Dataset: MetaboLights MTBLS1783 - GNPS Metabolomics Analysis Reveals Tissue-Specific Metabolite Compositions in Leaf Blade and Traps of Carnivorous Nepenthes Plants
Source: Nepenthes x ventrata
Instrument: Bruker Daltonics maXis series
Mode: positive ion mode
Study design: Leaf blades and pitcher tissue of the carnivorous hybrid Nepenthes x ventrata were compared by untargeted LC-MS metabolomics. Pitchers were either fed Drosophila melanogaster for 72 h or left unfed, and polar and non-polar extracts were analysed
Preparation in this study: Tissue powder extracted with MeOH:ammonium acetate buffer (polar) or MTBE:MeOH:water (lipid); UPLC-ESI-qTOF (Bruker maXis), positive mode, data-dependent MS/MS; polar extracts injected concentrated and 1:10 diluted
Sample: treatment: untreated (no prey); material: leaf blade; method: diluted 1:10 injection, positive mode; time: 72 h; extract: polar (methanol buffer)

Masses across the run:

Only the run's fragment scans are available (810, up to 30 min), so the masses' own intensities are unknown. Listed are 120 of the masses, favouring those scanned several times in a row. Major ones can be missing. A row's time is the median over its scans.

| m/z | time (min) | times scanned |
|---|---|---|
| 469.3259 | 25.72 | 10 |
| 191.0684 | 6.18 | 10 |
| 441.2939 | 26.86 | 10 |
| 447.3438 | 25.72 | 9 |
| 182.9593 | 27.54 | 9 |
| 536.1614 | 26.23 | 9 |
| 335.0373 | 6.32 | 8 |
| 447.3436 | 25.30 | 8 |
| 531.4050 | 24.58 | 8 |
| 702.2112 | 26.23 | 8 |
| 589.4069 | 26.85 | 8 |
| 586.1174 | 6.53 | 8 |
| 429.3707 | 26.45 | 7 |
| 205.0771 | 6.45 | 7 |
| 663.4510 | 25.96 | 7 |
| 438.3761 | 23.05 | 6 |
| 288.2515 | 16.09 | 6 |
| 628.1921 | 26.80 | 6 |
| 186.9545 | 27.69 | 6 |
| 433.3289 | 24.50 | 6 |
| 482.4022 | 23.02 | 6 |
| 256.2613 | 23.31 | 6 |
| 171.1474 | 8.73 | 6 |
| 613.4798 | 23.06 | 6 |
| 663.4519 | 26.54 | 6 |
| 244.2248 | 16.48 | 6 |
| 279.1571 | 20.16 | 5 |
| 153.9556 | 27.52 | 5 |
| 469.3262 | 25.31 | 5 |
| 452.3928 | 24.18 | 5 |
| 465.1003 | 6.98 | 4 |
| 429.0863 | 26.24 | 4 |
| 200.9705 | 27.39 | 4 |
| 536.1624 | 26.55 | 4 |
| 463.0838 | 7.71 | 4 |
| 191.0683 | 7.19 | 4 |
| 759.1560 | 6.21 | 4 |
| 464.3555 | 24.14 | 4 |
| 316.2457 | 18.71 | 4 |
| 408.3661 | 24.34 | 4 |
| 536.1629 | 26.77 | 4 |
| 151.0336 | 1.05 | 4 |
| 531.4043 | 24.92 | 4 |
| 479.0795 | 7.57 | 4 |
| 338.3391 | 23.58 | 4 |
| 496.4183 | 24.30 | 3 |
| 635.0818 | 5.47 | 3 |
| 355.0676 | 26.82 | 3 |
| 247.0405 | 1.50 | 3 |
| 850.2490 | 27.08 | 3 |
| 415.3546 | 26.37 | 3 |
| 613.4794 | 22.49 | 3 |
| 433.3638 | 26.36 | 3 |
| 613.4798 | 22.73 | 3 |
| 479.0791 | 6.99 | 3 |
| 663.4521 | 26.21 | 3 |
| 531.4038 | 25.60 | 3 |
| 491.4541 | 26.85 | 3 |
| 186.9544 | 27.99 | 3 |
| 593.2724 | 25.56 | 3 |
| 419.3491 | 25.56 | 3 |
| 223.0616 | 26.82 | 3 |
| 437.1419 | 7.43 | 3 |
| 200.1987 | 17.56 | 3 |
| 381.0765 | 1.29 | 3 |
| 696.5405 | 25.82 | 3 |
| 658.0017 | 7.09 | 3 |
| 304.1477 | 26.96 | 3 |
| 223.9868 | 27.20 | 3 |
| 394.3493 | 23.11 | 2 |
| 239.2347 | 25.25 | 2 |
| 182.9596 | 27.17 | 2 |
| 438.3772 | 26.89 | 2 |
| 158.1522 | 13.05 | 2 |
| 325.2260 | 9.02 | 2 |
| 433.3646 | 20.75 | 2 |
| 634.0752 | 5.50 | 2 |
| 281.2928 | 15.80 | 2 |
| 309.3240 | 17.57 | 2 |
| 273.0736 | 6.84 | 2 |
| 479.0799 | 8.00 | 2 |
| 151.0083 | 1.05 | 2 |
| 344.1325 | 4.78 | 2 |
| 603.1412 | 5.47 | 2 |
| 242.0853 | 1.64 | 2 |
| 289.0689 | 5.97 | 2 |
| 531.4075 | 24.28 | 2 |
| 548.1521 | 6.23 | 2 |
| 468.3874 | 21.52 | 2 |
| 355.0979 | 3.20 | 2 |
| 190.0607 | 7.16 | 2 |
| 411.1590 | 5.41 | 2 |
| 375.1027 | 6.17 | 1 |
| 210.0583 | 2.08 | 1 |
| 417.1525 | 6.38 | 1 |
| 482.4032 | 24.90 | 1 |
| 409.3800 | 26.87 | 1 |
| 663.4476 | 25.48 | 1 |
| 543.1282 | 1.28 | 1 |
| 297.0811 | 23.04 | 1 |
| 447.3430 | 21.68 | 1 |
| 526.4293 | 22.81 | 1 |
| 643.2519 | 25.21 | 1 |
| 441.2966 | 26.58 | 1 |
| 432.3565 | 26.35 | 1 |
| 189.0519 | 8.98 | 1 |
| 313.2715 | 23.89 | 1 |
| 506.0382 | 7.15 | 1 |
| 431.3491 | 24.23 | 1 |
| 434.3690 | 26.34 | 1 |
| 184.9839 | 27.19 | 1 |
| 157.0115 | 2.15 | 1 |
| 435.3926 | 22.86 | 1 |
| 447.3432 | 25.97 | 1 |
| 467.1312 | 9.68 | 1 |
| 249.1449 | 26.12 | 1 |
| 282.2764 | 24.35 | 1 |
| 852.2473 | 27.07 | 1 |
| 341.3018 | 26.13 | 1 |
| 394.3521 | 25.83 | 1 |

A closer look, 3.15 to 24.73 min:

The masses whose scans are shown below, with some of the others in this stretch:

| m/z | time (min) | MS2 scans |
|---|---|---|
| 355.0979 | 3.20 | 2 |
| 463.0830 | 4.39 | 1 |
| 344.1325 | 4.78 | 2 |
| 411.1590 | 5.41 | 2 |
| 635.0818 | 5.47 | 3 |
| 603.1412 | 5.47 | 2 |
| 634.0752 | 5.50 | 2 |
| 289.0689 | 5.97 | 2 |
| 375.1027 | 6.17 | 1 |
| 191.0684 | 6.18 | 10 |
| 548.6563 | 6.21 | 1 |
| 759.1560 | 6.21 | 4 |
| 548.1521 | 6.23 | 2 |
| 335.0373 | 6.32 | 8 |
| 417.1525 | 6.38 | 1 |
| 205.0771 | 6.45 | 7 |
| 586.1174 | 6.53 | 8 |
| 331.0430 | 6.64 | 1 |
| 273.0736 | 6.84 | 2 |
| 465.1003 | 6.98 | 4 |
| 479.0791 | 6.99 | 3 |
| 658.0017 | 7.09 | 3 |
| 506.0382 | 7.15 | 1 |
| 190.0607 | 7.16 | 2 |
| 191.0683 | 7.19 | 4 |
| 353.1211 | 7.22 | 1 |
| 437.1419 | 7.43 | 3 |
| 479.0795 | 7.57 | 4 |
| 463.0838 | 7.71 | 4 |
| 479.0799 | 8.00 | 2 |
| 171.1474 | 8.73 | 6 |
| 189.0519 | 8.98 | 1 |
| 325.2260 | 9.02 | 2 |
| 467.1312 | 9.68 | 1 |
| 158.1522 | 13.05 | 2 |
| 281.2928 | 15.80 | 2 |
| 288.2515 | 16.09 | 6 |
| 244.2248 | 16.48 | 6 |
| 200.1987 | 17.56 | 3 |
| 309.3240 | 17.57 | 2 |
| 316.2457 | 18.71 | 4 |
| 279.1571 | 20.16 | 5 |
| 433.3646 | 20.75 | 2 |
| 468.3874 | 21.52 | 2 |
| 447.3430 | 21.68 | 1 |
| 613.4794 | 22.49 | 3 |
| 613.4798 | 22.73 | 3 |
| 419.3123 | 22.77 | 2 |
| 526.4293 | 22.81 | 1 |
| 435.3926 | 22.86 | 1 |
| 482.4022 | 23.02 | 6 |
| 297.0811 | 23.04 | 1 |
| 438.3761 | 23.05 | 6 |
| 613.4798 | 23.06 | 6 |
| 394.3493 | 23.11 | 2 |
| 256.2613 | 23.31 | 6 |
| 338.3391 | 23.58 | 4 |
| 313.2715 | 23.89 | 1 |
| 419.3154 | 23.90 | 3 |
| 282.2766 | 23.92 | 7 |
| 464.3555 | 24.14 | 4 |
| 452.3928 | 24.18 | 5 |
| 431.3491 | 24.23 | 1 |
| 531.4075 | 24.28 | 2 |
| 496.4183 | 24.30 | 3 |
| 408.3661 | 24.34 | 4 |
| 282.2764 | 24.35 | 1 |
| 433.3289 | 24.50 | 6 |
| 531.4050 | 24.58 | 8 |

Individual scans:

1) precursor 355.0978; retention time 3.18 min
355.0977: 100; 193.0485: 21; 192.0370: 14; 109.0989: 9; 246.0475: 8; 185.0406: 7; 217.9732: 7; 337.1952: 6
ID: C14H20NaO9+; most likely C14H20O9 as [M+Na]+. No structure assigned.
Structure candidates for C14H20O9 [M+Na]+, most likely first: Leonuriside A, COc1cc(O)cc(OC)c1OC1OC(CO)C(O)C(O)C1O, p=0.15; Koaburaside, COc1cc(OC2OC(CO)C(O)C(O)C2O)cc(OC)c1O, p=0.10; other, p=0.75
Peaks: 185.0406 C6H10NaO5+; 193.0485 C10H9O4+; 355.0977 C14H20NaO9+ precursor

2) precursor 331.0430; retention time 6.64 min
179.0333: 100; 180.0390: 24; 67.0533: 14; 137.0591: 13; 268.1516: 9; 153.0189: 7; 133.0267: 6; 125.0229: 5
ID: C16H11O8+; most likely C16H10O8 as [M+H]+. No structure assigned.
Peaks: 125.0229 C6H5O3+; 153.0189 C7H5O4+; 179.0333 C9H7O4+

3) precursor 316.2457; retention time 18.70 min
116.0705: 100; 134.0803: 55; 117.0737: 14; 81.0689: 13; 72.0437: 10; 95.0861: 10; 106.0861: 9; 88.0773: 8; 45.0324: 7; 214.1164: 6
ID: Ion formula C17H34NO4+; adduct and structure open. Likely class: Fatty Acyls.
Peaks: 45.0324 C2H5O+; 72.0437 C3H6NO+; 81.0689 C6H9+; 95.0861 C7H11+; 106.0861 C4H12NO2+; 116.0705 C5H10NO2+; 134.0803 C5H12NO3+

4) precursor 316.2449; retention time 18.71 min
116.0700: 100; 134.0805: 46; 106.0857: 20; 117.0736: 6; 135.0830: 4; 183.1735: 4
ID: Ion formula C17H34NO4+; adduct and structure open. Likely class: Fatty Acyls.
Peaks: 106.0857 C4H12NO2+; 116.0700 C5H10NO2+; 134.0805 C5H12NO3+; 183.1735 C12H23O+

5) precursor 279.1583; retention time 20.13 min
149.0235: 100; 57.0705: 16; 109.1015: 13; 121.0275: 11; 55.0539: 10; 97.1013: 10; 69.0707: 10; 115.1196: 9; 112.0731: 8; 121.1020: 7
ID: C16H23O4+; most likely C16H22O4 as [M+H]+. No structure assigned. Likely class: Benzene and substituted derivatives.
Structure candidates for C16H22O4 [M+H]+, most likely first: Dibutyl phthalate, CCCCOC(=O)c1ccccc1C(=O)OCCCC, p=0.09; Diisobutyl phthalate, CC(C)COC(=O)c1ccccc1C(=O)OCC(C)C, p=0.06; Octyl hydrogen phthalate, CCCCCCCCOC(=O)c1ccccc1C(=O)O, p=0.04; other, p=0.81
Peaks: 55.0539 C4H7+; 57.0705 C4H9+; 69.0707 C5H9+; 97.1013 C7H13+; 109.1015 C8H13+; 121.0275 C7H5O2+; 121.1020 C9H13+; 149.0235 C8H5O3+

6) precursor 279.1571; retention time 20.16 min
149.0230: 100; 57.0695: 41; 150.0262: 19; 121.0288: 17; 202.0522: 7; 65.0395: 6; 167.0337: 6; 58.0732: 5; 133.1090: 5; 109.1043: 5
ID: C16H23O4+; most likely C16H22O4 as [M+H]+. No structure assigned. Likely class: Benzene and substituted derivatives.
Structure candidates for C16H22O4 [M+H]+, most likely first: Diisobutyl phthalate, CC(C)COC(=O)c1ccccc1C(=O)OCC(C)C, p=0.16; Butyl isobutyl phthalate, CCCCOC(=O)c1ccccc1C(=O)OCC(C)C, p=0.08; O=C1CCC2(CC1)OOC1(O2)C2CC3CC(C2)CC1C3, p=0.07; Octyl hydrogen phthalate, CCCCCCCCOC(=O)c1ccccc1C(=O)O, p=0.07; Dibutyl phthalate, CCCCOC(=O)c1ccccc1C(=O)OCCCC, p=0.06; other, p=0.56
Peaks: 57.0695 C4H9+; 65.0395 C5H5+; 121.0288 C7H5O2+; 149.0230 C8H5O3+; 167.0337 C8H7O4+

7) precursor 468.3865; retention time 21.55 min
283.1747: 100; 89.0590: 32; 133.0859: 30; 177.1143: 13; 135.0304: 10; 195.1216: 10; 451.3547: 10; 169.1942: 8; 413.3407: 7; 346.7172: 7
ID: C24H54NO7+; most likely C24H50O7 as [M+NH4]+. No structure assigned. Likely class: Organooxygen compounds.
Structure candidates for C24H50O7 [M+NH4]+, most likely first: Hexaethylene glycol monododecyl ether, CCCCCCCCCCCCOCCOCCOCCOCCOCCOCCO, p=0.45; CCCCCCCCCCC(C)OCCOCCOCCOCCOCCOCCO (in silico), p=0.04; CCCCCCCC(CCCC)OCCOCCOCCOCCOCCOCCO, p=0.03; other, p=0.48
Peaks: 169.1942 C12H25+; 195.1216 C8H19O5+; 283.1747 C12H27O7+

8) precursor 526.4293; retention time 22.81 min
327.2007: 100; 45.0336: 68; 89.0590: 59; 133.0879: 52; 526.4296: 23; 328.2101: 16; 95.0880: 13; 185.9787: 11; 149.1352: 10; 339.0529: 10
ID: Ion formula C27H60NO8+; adduct and structure open.
Peaks: 45.0336 C2H5O+; 327.2007 C14H31O8+; 526.4296 C27H60NO8+ precursor

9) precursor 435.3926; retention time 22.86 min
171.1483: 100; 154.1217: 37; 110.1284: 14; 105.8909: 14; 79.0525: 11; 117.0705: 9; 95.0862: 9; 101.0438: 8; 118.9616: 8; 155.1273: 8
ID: Ion formula C27H51N2O2+; adduct and structure open. A better scan would help confirm this.
Peaks: 95.0862 C7H11+; 117.0705 C9H9+; 154.1217 C9H16NO+; 171.1483 C9H19N2O+

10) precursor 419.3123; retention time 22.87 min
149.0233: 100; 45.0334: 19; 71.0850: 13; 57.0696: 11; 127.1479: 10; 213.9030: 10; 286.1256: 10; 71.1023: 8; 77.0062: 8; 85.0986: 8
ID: C26H43O4+; most likely C26H42O4 as [M+H]+. No structure assigned. Likely class: Benzene and substituted derivatives. A better scan would help confirm this.
Structure candidates for C26H42O4 [M+H]+, most likely first: Diisononyl phthalate, CC(C)CCCCCCOC(=O)c1ccccc1C(=O)OCCCCCCC(C)C, p=0.11; Octyl decyl phthalate, CCCCCCCCCCOC(=O)c1ccccc1C(=O)OCCCCCCCC, p=0.05; bis(6,6-dimethylheptyl) benzene-1,2-dicarboxylate, CC(C)(C)CCCCCOC(=O)c1ccccc1C(=O)OCCCCCC(C)(C)C, p=0.05; other, p=0.79
Peaks: 45.0334 C2H5O+; 57.0696 C4H9+; 71.0850 C5H11+; 127.1479 C9H19+; 149.0233 C8H5O3+

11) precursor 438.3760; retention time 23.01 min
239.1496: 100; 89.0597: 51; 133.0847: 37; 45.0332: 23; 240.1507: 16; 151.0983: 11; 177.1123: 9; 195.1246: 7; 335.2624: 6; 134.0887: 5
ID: C23H52NO6+; most likely C23H48O6 as [M+NH4]+. No structure assigned. Likely class: Organooxygen compounds.
Structure candidates for C23H48O6 [M+NH4]+, most likely first: 2-[2-[2-[2-(2-tridecoxyethoxy)ethoxy]ethoxy]ethoxy]ethanol, CCCCCCCCCCCCCOCCOCCOCCOCCOCCO, p=0.13; CCCCCCCCCCCC(C)OCCOCCOCCOCCOCCO (in silico), p=0.08; CCCCCCCC(CCCCC)OCCOCCOCCOCCOCCO, p=0.03; other, p=0.76
Peaks: 45.0332 C2H5O+; 151.0983 C9H13NO+•; 239.1496 C10H23O6+

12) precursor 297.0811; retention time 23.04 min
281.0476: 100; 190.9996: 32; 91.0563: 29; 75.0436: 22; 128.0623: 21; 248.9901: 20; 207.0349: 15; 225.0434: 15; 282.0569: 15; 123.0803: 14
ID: Reads as siloxane background ion.

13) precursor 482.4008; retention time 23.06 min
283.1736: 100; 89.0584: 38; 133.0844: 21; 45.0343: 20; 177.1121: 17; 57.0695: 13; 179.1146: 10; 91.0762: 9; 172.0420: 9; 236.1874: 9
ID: C25H56NO7+; most likely C25H52O7 as [M+NH4]+. No structure assigned. A better scan would help confirm this.
Structure candidates for C25H52O7 [M+NH4]+, most likely first: CCCCCCCCCCCCCOCCOCCOCCOCCOCCOCCO, p=0.09; CCCCCCCCCCCC(C)OCCOCCOCCOCCOCCOCCO (in silico), p=0.05; other, p=0.86
Peaks: 45.0343 C2H5O+; 57.0695 C4H9+; 91.0762 C4H11O2+; 283.1736 C12H27O7+

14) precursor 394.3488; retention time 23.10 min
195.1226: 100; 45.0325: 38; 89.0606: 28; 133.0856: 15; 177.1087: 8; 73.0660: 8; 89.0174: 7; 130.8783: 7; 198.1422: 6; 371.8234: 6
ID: C21H48NO5+; most likely C21H44O5 as [M+NH4]+. No structure assigned. Likely class: Organooxygen compounds. A better scan would help confirm this.
Structure candidates for C21H44O5 [M+NH4]+, most likely first: 2-[2-[2-(2-tridecoxyethoxy)ethoxy]ethoxy]ethanol, CCCCCCCCCCCCCOCCOCCOCCOCCO, p=0.12; 2-[2-[2-(2-tridecan-7-yloxyethoxy)ethoxy]ethoxy]ethanol, CCCCCCC(CCCCCC)OCCOCCOCCOCCO, p=0.06; CCCCCCCCCCCC(C)OCCOCCOCCOCCO (in silico), p=0.04; other, p=0.78
Peaks: 45.0325 C2H5O+; 195.1226 C8H19O5+

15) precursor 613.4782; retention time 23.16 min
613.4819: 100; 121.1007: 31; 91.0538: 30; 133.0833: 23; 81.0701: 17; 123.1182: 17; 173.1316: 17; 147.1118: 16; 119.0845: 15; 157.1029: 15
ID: Ion formula probably C39H65O5+.
Peaks: 81.0701 C6H9+; 91.0538 C7H7+; 119.0845 C9H11+; 121.1007 C9H13+; 173.1316 C13H17+; 613.4819 C39H65O5+ precursor

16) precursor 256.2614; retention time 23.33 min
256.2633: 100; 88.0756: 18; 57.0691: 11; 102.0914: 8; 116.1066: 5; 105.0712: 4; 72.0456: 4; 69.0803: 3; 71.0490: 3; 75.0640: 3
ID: C16H34NO+; most likely C16H33NO as [M+H]+. No structure assigned. Likely class: Fatty Acyls.
Peaks: 57.0691 C4H9+; 71.0490 C4H7O+; 88.0756 C4H10NO+; 102.0914 C5H12NO+; 116.1066 C6H14NO+; 256.2633 C16H34NO+ precursor

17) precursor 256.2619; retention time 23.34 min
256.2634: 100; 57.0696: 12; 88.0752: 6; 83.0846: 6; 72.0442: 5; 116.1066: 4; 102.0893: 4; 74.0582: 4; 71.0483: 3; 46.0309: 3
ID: C16H34NO+; most likely C16H33NO as [M+H]+. No structure assigned.
Structure candidates for C16H33NO [M+H]+, most likely first: Palmitamide, CCCCCCCCCCCCCCCC(N)=O, p=0.22; other, p=0.78
Peaks: 57.0696 C4H9+; 71.0483 C4H7O+; 72.0442 C3H6NO+; 83.0846 C6H11+; 88.0752 C4H10NO+; 116.1066 C6H14NO+; 256.2634 C16H34NO+ precursor

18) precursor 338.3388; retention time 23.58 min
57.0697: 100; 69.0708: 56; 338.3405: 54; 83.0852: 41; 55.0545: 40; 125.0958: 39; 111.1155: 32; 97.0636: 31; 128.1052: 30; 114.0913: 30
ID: Ion formula probably C22H44NO+.
Peaks: 55.0545 C4H7+; 57.0697 C4H9+; 69.0708 C5H9+; 83.0852 C6H11+; 97.0636 C6H9O+; 111.1155 C8H15+; 114.0913 C6H12NO+; 125.0958 C8H13O+; 338.3405 C22H44NO+ precursor

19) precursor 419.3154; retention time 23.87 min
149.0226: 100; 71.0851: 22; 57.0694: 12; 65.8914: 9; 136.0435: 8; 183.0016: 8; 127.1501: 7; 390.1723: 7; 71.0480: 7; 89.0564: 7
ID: C26H43O4+; most likely C26H42O4 as [M+H]+. No structure assigned. Likely class: Benzene and substituted derivatives.
Structure candidates for C26H42O4 [M+H]+, most likely first: Diisononyl phthalate, CC(C)CCCCCCOC(=O)c1ccccc1C(=O)OCCCCCCC(C)C, p=0.13; bis(2,6-dimethylheptyl) benzene-1,2-dicarboxylate, CC(C)CCCC(C)COC(=O)c1ccccc1C(=O)OCC(C)CCCC(C)C, p=0.07; Octyl decyl phthalate, CCCCCCCCCCOC(=O)c1ccccc1C(=O)OCCCCCCCC, p=0.06; bis(4,6-dimethylheptyl) benzene-1,2-dicarboxylate, CC(C)CC(C)CCCOC(=O)c1ccccc1C(=O)OCCCC(C)CC(C)C, p=0.04; Bis(3,5,5-trimethylhexyl) phthalate, CC(CCOC(=O)c1ccccc1C(=O)OCCC(C)CC(C)(C)C)CC(C)(C)C, p=0.03; other, p=0.67
Peaks: 57.0694 C4H9+; 71.0480 C4H7O+; 71.0851 C5H11+; 149.0226 C8H5O3+

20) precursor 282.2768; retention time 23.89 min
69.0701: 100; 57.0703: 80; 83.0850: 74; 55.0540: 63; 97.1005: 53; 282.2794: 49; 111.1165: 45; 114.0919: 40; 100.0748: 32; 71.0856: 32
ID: Ion formula C18H36NO+; adduct and structure open. Likely class: Fatty Acyls.
Peaks: 55.0540 C4H7+; 57.0703 C4H9+; 69.0701 C5H9+; 71.0856 C5H11+; 83.0850 C6H11+; 97.1005 C7H13+; 100.0748 C5H10NO+; 111.1165 C8H15+; 114.0919 C6H12NO+; 282.2794 C18H36NO+ precursor

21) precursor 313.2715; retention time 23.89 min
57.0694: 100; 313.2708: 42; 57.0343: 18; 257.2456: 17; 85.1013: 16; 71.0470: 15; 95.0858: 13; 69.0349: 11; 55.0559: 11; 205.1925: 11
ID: Ion formula C19H37O3+; adduct and structure open.
Peaks: 57.0343 C3H5O+; 57.0694 C4H9+; 85.1013 C6H13+; 95.0858 C7H11+; 257.2456 C16H33O2+ (C3H4O lost); 313.2708 C19H37O3+ precursor

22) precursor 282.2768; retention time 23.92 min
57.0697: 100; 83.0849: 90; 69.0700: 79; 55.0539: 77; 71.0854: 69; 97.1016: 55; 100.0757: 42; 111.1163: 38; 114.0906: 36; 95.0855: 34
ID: Ion formula C18H36NO+; adduct and structure open. Likely class: Fatty Acyls.
Peaks: 55.0539 C4H7+; 57.0697 C4H9+; 69.0700 C5H9+; 71.0854 C5H11+; 83.0849 C6H11+; 95.0855 C7H11+; 97.1016 C7H13+; 100.0757 C5H10NO+; 111.1163 C8H15+; 114.0906 C6H12NO+

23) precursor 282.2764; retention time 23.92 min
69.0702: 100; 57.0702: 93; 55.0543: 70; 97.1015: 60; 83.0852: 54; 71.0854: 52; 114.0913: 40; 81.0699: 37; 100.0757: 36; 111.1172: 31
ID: Lipid FA 18:1 amide (C18H35NO, [M+H]+), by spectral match.
Peaks: 55.0543 C4H7+; 57.0702 C4H9+; 69.0702 C5H9+; 71.0854 C5H11+; 81.0699 C6H9+; 83.0852 C6H11+; 97.1015 C7H13+; 100.0757 C5H10NO+; 111.1172 C8H15+; 114.0913 C6H12NO+

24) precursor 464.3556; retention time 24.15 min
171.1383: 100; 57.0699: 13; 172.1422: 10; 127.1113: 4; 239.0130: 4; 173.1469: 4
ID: Ion formula probably C24H50NO7+. A better scan would help confirm this.
Structure candidates for C24H46O7 [M+NH4]+, most likely first: Tetraethylene glycol di(2-ethylhexanoate), CCCCC(CC)C(=O)OCCOCCOCCOCCOC(=O)C(CC)CCCC, p=0.16; 2-[2-[2-(2-octanoyloxyethoxy)ethoxy]ethoxy]ethyl octanoate, CCCCCCCC(=O)OCCOCCOCCOCCOC(=O)CCCCCCC, p=0.03; other, p=0.81
Peaks: 57.0699 C4H9+; 127.1113 C8H15O+; 171.1383 C10H19O2+

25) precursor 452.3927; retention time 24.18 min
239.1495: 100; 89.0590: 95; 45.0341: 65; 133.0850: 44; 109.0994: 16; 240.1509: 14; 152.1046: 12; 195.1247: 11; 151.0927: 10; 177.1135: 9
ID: Ion formula probably C24H54NO6+. A better scan would help confirm this.
Structure candidates for C24H50O6 [M+NH4]+, most likely first: CCCCCCCCCCCCCCOCCOCCOCCOCCOCCO, p=0.27; CCCCCCCOCCOCCOCCOCCOCCOCCCCCCC, p=0.06; other, p=0.67
Peaks: 45.0341 C2H5O+; 239.1495 C10H23O6+

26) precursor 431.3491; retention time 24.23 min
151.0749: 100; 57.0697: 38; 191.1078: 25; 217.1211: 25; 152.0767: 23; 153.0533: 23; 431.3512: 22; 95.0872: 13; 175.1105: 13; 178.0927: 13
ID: Ion formula probably C28H47O3+.
Peaks: 57.0697 C4H9+; 151.0749 C9H11O2+; 153.0533 C8H9O3+; 175.1105 C12H15O+; 217.1211 C14H17O2+; 431.3512 C28H47O3+ precursor

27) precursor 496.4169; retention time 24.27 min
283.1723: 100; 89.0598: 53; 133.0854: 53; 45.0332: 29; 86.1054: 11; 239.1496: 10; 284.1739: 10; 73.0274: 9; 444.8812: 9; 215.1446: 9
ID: Ion formula probably C26H58NO7+.
Structure candidates for C26H54O7 [M+NH4]+, most likely first: 3,6,9,12,15,18-Hexaoxadotriacontan-1-ol, CCCCCCCCCCCCCCOCCOCCOCCOCCOCCOCCO, p=0.17; CCCCCCCCCCCCC(C)OCCOCCOCCOCCOCCOCCO (in silico), p=0.07; other, p=0.76
Peaks: 45.0332 C2H5O+; 73.0274 C3H5O2+; 239.1496 C10H23O6+; 283.1723 C12H27O7+

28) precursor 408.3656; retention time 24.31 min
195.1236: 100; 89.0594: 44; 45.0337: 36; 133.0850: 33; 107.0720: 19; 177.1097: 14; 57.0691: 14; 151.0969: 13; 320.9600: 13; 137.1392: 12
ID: Tentatively 2-[2-[2-(2-tetradecoxyethoxy)ethoxy]ethoxy]ethanol, CCCCCCCCCCCCCCOCCOCCOCCOCCO or a related isomer (C22H46O5, [M+NH4]+). Likely class: Organooxygen compounds. A better scan would help confirm this.
Peaks: 45.0337 C2H5O+; 57.0691 C4H9+; 151.0969 C6H15O4+; 195.1236 C8H19O5+

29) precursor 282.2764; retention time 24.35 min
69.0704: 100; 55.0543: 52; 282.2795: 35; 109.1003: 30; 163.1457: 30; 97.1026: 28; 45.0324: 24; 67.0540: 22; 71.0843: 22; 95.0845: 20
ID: Ion formula probably C18H36NO+.
Peaks: 45.0324 C2H5O+; 55.0543 C4H7+; 67.0540 C5H7+; 69.0704 C5H9+; 71.0843 C5H11+; 95.0845 C7H11+; 109.1003 C8H13+; 282.2795 C18H36NO+ precursor

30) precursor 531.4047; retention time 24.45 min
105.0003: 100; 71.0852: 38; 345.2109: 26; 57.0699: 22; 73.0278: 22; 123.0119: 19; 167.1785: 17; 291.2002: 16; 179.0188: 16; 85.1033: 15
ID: C30H59O5S+; most likely C30H58O5S as [M+H]+. No structure assigned. Likely class: Carboxylic acids and derivatives.
Structure candidates for C30H58O5S [M+H]+, most likely first: Didodecyl 3,3'-sulphinylbispropionate, CCCCCCCCCCCCOC(=O)CC[S+]([O-])CCC(=O)OCCCCCCCCCCCC, p=0.09; CCCCCCCCCCCCOC(=O)CCSCCC(=O)OCCCCCCC(O)CCCCC, p=0.06; other, p=0.85
Peaks: 57.0699 C4H9+; 71.0852 C5H11+; 73.0278 C3H5O2+; 105.0003 C3H5O2S+; 123.0119 C3H7O3S+; 167.1785 C12H23+; 291.2002 C15H31O3S+; 345.2109 C18H33O4S+

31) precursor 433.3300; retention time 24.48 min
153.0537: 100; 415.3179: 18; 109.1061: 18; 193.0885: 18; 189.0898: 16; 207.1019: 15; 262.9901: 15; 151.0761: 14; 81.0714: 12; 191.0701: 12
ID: Ion formula C27H45O4+; adduct and structure open.
Peaks: 151.0761 C9H11O2+; 153.0537 C8H9O3+; 189.0898 C12H13O2+; 191.0701 C11H11O3+; 207.1019 C12H15O3+; 415.3179 C27H43O3+ (H2O lost)

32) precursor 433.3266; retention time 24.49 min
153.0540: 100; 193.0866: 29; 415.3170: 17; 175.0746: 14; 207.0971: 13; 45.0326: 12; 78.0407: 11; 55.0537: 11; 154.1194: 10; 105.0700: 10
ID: Ion formula probably C27H45O4+. A better scan would help confirm this.
Peaks: 45.0326 C2H5O+; 55.0537 C4H7+; 105.0700 C8H9+; 153.0540 C8H9O3+; 175.0746 C11H11O2+; 193.0866 C11H13O3+; 415.3170 C27H43O3+ (H2O lost)

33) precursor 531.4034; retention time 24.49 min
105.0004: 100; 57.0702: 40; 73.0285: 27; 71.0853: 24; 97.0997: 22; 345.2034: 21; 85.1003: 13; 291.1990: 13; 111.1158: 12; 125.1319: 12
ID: [M+H]+ of C30H58O5S; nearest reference CCCCCCCCCCCCOC(=O)CCSCCC(=O)OCCCCCCC(O)CCCCC, or a close isomer. Branching and double-bond position are not determined by this spectrum. Compound class: Carboxylic acids and derivatives.
Peaks: 71.0853 C5H11+; 73.0285 C3H5O2+; 85.1003 C6H13+; 105.0004 C3H5O2S+; 111.1158 C8H15+; 125.1319 C9H17+; 291.1990 C15H31O3S+

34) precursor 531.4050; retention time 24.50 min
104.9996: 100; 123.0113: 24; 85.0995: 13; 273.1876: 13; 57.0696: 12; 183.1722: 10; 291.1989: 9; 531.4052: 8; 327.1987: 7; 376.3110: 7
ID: C30H59O5S+; most likely C30H58O5S as [M+H]+. No structure assigned. Likely class: Carboxylic acids and derivatives.
Peaks: 57.0696 C4H9+; 104.9996 C3H5O2S+; 123.0113 C3H7O3S+; 273.1876 C15H29O2S+; 291.1989 C15H31O3S+; 531.4052 C30H59O5S+ precursor

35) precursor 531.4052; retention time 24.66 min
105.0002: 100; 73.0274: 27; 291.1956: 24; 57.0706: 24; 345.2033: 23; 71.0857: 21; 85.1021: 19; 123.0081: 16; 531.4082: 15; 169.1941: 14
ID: Level 3: C30H58O5S | [M+H]+ | CCCCCCCCCCCCOC(=O)CCSCCC(=O)OCCCCCCC(O)CCCCC or isomer Chain isomers are possible. Class: Organic acids and derivatives / Carboxylic acids and derivatives.
Peaks: 71.0857 C5H11+; 73.0274 C3H5O2+; 85.1021 C6H13+; 105.0002 C3H5O2S+; 169.1941 C12H25+; 291.1956 C18H27O3+; 531.4082 C30H59O5S+ precursor

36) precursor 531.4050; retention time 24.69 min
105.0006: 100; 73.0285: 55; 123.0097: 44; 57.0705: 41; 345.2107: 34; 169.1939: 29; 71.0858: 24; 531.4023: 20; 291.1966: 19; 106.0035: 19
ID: C30H59O5S+; most likely C30H58O5S as [M+H]+. No structure assigned. Likely class: Carboxylic acids and derivatives.
Structure candidates for C30H58O5S [M+H]+, most likely first: Didodecyl 3,3'-sulphinylbispropionate, CCCCCCCCCCCCOC(=O)CC[S+]([O-])CCC(=O)OCCCCCCCCCCCC, p=0.45; CCCCCCCCCCCCOC(=O)CCSCCC(=O)OCCCCCCC(O)CCCCC, p=0.17; CCCCCCCCCCCCOC(=O)CCSCCC(OCCCCCCCCCCCC)=[O+][O-], p=0.05; other, p=0.33
Peaks: 57.0705 C4H9+; 71.0858 C5H11+; 73.0285 C3H5O2+; 105.0006 C3H5O2S+; 123.0097 C3H7O3S+; 169.1939 C12H25+; 345.2107 C18H33O4S+; 531.4023 C30H59O5S+ precursor

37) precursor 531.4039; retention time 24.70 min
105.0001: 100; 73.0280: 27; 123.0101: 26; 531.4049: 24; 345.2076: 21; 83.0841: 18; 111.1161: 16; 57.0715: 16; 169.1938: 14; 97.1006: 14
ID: C30H59O5S+; most likely C30H58O5S as [M+H]+. No structure assigned. Likely class: Carboxylic acids and derivatives.
Peaks: 73.0280 C3H5O2+; 97.1006 C7H13+; 105.0001 C3H5O2S+; 111.1161 C8H15+; 123.0101 C3H7O3S+; 169.1938 C12H25+; 345.2076 C18H33O4S+; 531.4049 C30H59O5S+ precursor

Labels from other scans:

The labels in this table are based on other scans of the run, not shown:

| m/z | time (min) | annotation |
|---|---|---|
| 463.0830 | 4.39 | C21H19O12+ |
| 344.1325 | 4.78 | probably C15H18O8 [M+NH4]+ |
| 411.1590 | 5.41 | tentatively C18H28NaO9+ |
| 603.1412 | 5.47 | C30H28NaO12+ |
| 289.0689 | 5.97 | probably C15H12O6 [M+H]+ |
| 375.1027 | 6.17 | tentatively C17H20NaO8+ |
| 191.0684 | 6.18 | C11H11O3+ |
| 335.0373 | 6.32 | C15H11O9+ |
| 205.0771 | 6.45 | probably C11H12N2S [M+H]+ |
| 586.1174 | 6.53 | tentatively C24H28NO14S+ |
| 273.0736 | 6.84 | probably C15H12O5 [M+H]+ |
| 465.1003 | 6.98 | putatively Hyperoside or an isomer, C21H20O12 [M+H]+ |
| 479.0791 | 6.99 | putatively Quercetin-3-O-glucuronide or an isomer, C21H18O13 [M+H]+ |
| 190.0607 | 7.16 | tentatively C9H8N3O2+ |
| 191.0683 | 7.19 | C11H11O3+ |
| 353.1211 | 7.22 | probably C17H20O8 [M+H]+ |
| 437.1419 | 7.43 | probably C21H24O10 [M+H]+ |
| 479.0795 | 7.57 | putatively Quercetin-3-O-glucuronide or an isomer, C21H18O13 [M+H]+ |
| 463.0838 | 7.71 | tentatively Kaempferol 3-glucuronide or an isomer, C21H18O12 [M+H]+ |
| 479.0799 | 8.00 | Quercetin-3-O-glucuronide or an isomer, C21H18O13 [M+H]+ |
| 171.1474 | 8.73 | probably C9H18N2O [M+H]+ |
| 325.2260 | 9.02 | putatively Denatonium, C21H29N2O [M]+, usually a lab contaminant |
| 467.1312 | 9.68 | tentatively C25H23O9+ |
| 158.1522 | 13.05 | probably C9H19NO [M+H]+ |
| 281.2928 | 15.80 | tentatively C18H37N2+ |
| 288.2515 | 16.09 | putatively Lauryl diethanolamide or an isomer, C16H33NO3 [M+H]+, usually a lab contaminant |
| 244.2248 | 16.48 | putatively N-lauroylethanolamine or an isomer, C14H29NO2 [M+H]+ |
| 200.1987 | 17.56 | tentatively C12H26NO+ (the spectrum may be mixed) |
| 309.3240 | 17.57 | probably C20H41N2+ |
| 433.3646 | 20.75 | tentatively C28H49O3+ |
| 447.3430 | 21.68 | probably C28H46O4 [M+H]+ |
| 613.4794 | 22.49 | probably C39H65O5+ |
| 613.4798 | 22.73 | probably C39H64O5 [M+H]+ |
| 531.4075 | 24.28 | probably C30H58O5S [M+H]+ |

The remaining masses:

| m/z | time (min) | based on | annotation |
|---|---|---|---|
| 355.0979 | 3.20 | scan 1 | probably C14H20O9 [M+Na]+ |
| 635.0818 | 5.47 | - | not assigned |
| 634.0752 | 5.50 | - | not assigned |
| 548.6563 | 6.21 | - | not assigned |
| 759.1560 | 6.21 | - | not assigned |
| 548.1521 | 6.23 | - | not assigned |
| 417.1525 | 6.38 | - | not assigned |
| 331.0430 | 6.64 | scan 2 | probably C16H10O8 [M+H]+ |
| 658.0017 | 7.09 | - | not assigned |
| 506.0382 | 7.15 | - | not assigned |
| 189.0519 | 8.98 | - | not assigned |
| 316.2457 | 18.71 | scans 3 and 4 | C17H34NO4+ |
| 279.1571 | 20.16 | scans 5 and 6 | probably C16H22O4 [M+H]+ |
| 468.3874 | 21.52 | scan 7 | probably C24H50O7 [M+NH4]+ |
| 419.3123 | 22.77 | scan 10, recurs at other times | probably C26H42O4 [M+H]+ (perhaps background, or a peak's tail) |
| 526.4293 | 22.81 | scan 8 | C27H60NO8+ |
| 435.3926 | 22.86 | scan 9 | probably C27H51N2O2+ |
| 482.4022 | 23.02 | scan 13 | probably C25H52O7 [M+NH4]+ |
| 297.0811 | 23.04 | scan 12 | probably a siloxane background ion |
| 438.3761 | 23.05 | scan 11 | probably C23H48O6 [M+NH4]+ |
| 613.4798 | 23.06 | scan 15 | tentatively C39H65O5+ |
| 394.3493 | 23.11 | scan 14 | probably C21H44O5 [M+NH4]+ |
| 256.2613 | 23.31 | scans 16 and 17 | probably C16H33NO [M+H]+ |
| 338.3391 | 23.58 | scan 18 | tentatively C22H44NO+ |
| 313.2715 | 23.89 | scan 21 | C19H37O3+ |
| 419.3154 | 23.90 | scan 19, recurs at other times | probably C26H42O4 [M+H]+ (perhaps background, or a peak's tail) |
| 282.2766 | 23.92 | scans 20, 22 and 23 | putatively FA 18:1 amide, C18H35NO [M+H]+, usually a lab contaminant |
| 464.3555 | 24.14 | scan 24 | tentatively C24H50NO7+ |
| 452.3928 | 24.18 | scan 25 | tentatively C24H54NO6+ |
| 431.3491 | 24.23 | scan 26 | tentatively C28H47O3+ |
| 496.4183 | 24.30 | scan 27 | tentatively C26H58NO7+ |
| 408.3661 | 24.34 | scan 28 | tentatively 2-[2-[2-(2-tetradecoxyethoxy)ethoxy]ethoxy]ethanol or an isomer, C22H46O5 [M+NH4]+, usually a lab contaminant |
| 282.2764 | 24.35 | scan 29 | tentatively C18H36NO+ |
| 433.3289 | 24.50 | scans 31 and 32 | C27H45O4+ |
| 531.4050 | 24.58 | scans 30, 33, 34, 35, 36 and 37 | tentatively CCCCCCCCCCCCOC(=O)CCSCCC(=O)OCCCCCCC(O)CCCCC or an isomer, C30H58O5S [M+H]+, usually a lab contaminant |